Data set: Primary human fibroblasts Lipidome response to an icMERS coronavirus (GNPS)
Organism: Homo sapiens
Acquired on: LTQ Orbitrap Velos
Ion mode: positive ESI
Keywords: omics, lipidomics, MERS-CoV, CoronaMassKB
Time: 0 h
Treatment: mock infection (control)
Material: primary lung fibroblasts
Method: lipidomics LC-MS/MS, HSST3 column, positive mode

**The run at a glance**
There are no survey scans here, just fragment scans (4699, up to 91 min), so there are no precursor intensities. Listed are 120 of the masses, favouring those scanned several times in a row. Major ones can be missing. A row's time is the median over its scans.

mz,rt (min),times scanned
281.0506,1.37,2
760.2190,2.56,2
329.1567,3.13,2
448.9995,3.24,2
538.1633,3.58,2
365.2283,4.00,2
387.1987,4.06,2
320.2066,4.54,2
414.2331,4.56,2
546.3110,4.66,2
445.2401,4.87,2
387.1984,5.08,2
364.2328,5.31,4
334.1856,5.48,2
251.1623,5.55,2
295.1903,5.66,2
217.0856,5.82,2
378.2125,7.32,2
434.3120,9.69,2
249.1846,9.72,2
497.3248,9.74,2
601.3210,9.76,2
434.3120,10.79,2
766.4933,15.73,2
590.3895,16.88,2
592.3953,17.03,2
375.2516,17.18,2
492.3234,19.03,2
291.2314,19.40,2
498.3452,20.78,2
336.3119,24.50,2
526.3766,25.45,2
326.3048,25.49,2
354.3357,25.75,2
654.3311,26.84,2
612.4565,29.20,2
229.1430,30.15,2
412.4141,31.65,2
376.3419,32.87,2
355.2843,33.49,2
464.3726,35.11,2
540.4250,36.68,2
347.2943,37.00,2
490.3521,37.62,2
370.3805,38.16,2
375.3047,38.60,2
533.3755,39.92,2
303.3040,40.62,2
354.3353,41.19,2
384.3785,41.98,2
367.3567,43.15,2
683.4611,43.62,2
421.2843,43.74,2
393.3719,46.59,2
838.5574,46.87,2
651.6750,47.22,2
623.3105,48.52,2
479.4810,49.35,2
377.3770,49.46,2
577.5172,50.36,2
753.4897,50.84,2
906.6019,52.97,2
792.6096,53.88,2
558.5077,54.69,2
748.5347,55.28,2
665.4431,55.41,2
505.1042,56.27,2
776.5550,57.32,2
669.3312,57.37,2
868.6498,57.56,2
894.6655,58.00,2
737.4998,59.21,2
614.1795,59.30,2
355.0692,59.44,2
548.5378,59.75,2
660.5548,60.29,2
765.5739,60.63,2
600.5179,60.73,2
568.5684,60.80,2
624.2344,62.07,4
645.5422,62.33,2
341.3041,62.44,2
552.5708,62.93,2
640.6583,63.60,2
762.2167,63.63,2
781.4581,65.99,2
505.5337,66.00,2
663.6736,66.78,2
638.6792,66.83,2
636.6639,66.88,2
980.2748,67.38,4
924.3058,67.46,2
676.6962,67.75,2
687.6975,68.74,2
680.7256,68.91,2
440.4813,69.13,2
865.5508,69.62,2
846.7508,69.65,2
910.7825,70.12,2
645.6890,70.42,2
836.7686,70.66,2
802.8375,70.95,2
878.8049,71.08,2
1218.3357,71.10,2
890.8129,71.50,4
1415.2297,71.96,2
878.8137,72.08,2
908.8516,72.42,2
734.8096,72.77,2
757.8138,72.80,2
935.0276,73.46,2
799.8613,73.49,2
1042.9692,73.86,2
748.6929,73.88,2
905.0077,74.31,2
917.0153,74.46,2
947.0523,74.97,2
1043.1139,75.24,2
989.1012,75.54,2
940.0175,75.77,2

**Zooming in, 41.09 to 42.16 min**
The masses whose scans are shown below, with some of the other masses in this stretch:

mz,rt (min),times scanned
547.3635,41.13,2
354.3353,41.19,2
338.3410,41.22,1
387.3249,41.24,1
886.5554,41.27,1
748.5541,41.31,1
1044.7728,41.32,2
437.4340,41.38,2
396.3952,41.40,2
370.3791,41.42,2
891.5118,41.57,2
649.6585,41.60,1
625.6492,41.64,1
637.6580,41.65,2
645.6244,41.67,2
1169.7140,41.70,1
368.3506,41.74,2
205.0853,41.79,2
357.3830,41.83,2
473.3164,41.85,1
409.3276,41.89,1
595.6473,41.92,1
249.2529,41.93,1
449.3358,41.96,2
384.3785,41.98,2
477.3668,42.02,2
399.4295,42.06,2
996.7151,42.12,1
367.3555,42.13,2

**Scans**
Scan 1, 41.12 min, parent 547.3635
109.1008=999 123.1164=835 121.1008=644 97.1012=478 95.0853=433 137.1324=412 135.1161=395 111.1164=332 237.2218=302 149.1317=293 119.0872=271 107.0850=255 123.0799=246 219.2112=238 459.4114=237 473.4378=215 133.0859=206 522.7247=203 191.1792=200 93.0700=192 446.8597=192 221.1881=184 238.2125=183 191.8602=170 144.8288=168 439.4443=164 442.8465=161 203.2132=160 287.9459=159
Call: Fragments with one fitting formula: 149.1317 C11H17+, 137.1324 C10H17+, 135.1161 C10H15+, 123.1164 C9H15+, 121.1008 C9H13+, 111.1164 C8H15+, 109.1008 C8H13+, 107.0850 C8H11+, 97.1012 C7H13+, 95.0853 C7H11+, 93.0700 C7H9+. Candidate ion formulas, none certain: C32H51O7+ 0.31. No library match.

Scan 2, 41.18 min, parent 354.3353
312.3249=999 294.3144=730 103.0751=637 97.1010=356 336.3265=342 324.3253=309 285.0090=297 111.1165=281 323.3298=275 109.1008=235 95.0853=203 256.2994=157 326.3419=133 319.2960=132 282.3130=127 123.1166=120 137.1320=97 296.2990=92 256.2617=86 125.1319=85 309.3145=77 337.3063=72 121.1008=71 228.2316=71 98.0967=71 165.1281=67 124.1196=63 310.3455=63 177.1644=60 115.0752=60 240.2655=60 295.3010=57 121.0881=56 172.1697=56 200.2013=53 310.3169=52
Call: C22H44NO2+; most likely C22H43NO2 as [M+H]+. No structure assigned.
Fragment ions: 336.3265: C22H42NO+ loss of H2O; 326.3419: C21H44NO+ loss of CO; 324.3253: C21H42NO+ loss of CH2O; 312.3249: C20H42NO+ loss of C2H2O; 310.3455: C21H44N+ loss of CO2; 309.3145: C21H41O+ loss of CH3NO; 294.3144: C20H40N+ loss of C2H4O2; 282.3130: C19H40N+ loss of C3H4O2; 256.2994: C17H38N+ loss of C5H6O2; 256.2617: C16H34NO+ loss of C6H10O; 228.2316: C14H30NO+; 200.2013: C12H26NO+; 177.1644: C13H21+; 172.1697: C10H22NO+; 165.1281: C11H17O+; 137.1320: C10H17+; 125.1319: C9H17+; 123.1166: C9H15+; 121.1008: C9H13+; 115.0752: C6H11O2+; 111.1165: C8H15+; 109.1008: C8H13+; 103.0751: C5H11O2+; 98.0967: C6H12N+; 97.1010: C7H13+; 95.0853: C7H11+

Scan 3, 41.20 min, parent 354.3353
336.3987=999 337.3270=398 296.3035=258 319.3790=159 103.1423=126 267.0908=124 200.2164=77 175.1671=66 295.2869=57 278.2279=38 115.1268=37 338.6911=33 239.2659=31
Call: Ion formula probably C22H44NO2+. Much of the strong signal is not assigned to this ion.

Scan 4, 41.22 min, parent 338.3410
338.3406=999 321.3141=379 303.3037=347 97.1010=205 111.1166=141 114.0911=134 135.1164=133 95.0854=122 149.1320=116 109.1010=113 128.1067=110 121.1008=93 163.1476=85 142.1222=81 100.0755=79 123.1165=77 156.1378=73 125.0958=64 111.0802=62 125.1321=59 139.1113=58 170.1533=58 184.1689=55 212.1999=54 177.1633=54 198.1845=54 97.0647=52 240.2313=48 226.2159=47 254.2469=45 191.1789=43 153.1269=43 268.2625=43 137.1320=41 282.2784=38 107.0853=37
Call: C22H44NO+; most likely C22H43NO as [M+H]+. No structure assigned. Class: Fatty Acyls.
Fragment ions: 338.3406: C22H44NO+ (precursor); 321.3141: C22H41O+ loss of NH3; 303.3037: C22H39+ loss of H2O + NH3; 282.2784: C18H36NO+ loss of C4H8; 268.2625: C17H34NO+ loss of C5H10; 254.2469: C16H32NO+ loss of C6H12; 240.2313: C15H30NO+ loss of C7H14; 226.2159: C14H28NO+; 212.1999: C13H26NO+; 198.1845: C12H24NO+; 184.1689: C11H22NO+; 177.1633: C13H21+; 170.1533: C10H20NO+; 163.1476: C12H19+; 156.1378: C9H18NO+; 153.1269: C10H17O+; 149.1320: C11H17+; 142.1222: C8H16NO+; 139.1113: C9H15O+; 137.1320: C10H17+; 135.1164: C10H15+; 128.1067: C7H14NO+; 125.1321: C9H17+; 125.0958: C8H13O+; 123.1165: C9H15+; 121.1008: C9H13+; 114.0911: C6H12NO+; 111.1166: C8H15+; 111.0802: C7H11O+; 109.1010: C8H13+; 107.0853: C8H11+; 100.0755: C5H10NO+; 97.1010: C7H13+; 97.0647: C6H9O+; 95.0854: C7H11+

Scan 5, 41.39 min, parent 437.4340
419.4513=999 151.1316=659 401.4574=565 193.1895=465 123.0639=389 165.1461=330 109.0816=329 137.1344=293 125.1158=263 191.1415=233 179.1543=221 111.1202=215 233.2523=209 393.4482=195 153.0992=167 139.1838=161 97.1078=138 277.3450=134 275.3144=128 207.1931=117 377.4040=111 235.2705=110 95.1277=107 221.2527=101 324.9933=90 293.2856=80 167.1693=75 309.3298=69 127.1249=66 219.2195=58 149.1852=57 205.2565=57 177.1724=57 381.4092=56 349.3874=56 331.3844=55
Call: Ion formula C29H57O2+; adduct and structure open. A better scan would help confirm this. Much of the strong signal is not assigned to this ion.

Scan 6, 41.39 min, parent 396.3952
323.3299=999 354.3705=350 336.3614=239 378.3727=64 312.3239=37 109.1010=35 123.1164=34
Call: Candidate ion formulas, none certain: C24H50N3O+ 0.29. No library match.

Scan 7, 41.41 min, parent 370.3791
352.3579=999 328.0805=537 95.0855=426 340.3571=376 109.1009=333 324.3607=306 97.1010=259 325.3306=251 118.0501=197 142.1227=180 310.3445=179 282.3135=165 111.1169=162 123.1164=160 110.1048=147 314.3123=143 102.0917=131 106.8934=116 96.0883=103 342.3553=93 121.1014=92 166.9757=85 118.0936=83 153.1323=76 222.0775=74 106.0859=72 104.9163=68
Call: Fragments with one fitting formula: 142.1227 C8H16NO+, 123.1164 C9H15+, 121.1014 C9H13+, 118.0501 C4H8NO3+, 111.1169 C8H15+, 109.1009 C8H13+, 106.0859 C4H12NO2+, 102.0917 C5H12NO+, 97.1010 C7H13+, 95.0855 C7H11+. No confident formula. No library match.

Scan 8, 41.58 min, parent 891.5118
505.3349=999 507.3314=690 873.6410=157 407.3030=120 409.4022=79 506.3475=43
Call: Ion formula probably C50H77NaO10P+. A better scan would help confirm this.

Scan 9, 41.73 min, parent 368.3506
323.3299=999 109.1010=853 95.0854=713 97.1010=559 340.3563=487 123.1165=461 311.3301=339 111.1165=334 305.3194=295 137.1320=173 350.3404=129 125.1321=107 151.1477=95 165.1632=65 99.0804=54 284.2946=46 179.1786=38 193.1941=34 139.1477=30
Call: Ion formula probably C23H46NO2+.
Fragment ions: 350.3404: C23H44NO+ loss of H2O; 340.3563: C22H46NO+ loss of CO; 323.3299: C22H43O+ loss of CH3NO; 311.3301: C21H43O+ loss of C2H3NO; 305.3194: C22H41+ loss of CH5NO2; 284.2946: C18H38NO+ loss of C5H8O; 165.1632: C12H21+; 151.1477: C11H19+; 137.1320: C10H17+; 125.1321: C9H17+; 123.1165: C9H15+; 111.1165: C8H15+; 109.1010: C8H13+; 99.0804: C6H11O+; 97.1010: C7H13+; 95.0854: C7H11+

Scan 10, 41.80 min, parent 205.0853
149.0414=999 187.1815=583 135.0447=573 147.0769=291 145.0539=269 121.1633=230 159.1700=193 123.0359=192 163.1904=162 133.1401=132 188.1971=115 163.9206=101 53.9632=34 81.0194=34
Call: Ion formula C12H13O3+; adduct and structure open. A better scan would help confirm this. Much of the strong signal is not assigned to this ion.

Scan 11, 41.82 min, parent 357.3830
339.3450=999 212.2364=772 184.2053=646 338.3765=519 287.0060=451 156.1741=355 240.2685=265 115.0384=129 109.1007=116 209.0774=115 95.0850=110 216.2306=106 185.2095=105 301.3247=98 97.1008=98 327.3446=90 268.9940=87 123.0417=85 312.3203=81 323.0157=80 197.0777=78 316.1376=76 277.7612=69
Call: Fragments with one fitting formula: 156.1741 C10H22N+, 115.0384 C5H7O3+, 109.1007 C8H13+, 97.1008 C7H13+, 95.0850 C7H11+. No confident formula. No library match.

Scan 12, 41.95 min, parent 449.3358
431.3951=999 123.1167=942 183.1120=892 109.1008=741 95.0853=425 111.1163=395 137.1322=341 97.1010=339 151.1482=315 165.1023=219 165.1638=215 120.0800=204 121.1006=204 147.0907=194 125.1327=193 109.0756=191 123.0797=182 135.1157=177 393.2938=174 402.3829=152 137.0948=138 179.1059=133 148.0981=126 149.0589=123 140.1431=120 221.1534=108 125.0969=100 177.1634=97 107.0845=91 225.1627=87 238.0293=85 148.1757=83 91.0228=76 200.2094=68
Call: Fragments with one fitting formula: 165.1638 C12H21+, 151.1482 C11H19+, 147.0907 C9H11N2+, 140.1431 C9H18N+, 137.1322 C10H17+, 125.1327 C9H17+, 125.0969 C8H13O+, 123.1167 C9H15+, 121.1006 C9H13+, 120.0800 C8H10N+, 111.1163 C8H15+, 109.1008 C8H13+, 109.0756 C6H9N2+, 97.1010 C7H13+, 95.0853 C7H11+. No confident formula. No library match.

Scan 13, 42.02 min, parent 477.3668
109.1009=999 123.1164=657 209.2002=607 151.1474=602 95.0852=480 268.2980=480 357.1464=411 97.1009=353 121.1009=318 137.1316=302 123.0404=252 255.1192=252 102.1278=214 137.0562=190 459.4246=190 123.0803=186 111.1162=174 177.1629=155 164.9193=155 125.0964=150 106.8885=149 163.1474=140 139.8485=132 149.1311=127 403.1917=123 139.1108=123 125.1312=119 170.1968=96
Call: Candidate ion formulas, none certain: C28H49N2O4+ 0.52. The first would be C28H48N2O4 as [M+H]+. Under C28H49N2O4+: assigned ions: 268.2980 C18H38N+, 209.2002 C13H25N2+, 177.1629 C13H21+, 163.1474 C12H19+, 151.1474 C11H19+, 149.1311 C11H17+, 139.1108 C9H15O+, 137.1316 C10H17+, 137.0562 C3H9N2O4+, 125.1312 C9H17+, 125.0964 C8H13O+, 123.1164 C9H15+, 123.0803 C8H11O+, 123.0404 C2H7N2O4+, 121.1009 C9H13+, 111.1162 C8H15+, 109.1009 C8H13+, 102.1278 C6H16N+, 97.1009 C7H13+, 95.0852 C7H11+. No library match.

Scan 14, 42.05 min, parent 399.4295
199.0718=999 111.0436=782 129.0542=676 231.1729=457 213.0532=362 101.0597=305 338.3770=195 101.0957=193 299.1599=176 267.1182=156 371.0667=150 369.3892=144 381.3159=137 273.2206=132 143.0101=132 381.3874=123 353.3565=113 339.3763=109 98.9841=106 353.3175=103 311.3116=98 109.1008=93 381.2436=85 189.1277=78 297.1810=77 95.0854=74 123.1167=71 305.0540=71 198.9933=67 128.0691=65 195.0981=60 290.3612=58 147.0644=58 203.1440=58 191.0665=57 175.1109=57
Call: Fragments with one fitting formula: 123.1167 C9H15+, 109.1008 C8H13+, 95.0854 C7H11+. No confident formula. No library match.

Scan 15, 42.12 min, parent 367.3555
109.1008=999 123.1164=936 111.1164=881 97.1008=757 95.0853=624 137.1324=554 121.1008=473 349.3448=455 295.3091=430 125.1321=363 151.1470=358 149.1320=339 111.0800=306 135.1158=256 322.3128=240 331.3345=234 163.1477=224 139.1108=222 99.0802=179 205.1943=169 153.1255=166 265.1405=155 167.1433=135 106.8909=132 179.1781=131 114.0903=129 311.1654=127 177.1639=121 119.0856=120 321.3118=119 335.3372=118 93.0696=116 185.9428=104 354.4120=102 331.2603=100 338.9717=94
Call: Tentatively the lipid FA 24:1 (C24H46O2, [M+H]+).
Fragment ions: 349.3448: C24H45O+ loss of H2O; 331.3345: C24H43+ loss of 2 H2O; 179.1781: C13H23+; 177.1639: C13H21+; 167.1433: C11H19O+; 163.1477: C12H19+; 151.1470: C11H19+; 149.1320: C11H17+; 139.1108: C9H15O+; 137.1324: C10H17+; 135.1158: C10H15+; 125.1321: C9H17+; 123.1164: C9H15+; 121.1008: C9H13+; 119.0856: C9H11+; 111.1164: C8H15+; 111.0800: C7H11O+; 109.1008: C8H13+; 99.0802: C6H11O+; 97.1008: C7H13+; 95.0853: C7H11+; 93.0696: C7H9+

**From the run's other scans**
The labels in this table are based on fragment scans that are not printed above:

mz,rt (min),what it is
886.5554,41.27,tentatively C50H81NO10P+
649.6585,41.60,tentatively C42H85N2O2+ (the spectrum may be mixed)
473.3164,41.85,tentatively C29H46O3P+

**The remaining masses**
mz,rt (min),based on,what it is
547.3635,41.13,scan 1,unknown
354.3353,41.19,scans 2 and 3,probably C22H43NO2 [M+H]+
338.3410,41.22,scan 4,probably C22H43NO [M+H]+
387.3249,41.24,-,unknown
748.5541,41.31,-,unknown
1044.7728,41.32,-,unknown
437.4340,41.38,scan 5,probably C29H57O2+ (the spectrum may be mixed)
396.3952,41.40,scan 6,unknown
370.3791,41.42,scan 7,unknown
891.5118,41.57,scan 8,tentatively C50H77NaO10P+
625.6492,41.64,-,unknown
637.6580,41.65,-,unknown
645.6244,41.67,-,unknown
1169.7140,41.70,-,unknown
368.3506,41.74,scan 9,tentatively C23H46NO2+
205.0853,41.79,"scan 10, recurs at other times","probably C12H13O3+ (the spectrum may be mixed) (perhaps background, or a peak's tail)"
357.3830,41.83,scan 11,unknown
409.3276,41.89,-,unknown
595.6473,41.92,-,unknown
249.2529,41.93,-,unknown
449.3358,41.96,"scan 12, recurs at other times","unknown (perhaps background, or a peak's tail)"
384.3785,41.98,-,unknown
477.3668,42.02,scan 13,unknown
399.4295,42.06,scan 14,unknown
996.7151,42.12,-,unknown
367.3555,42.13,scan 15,"tentatively FA 24:1, C24H46O2 [M+H]+"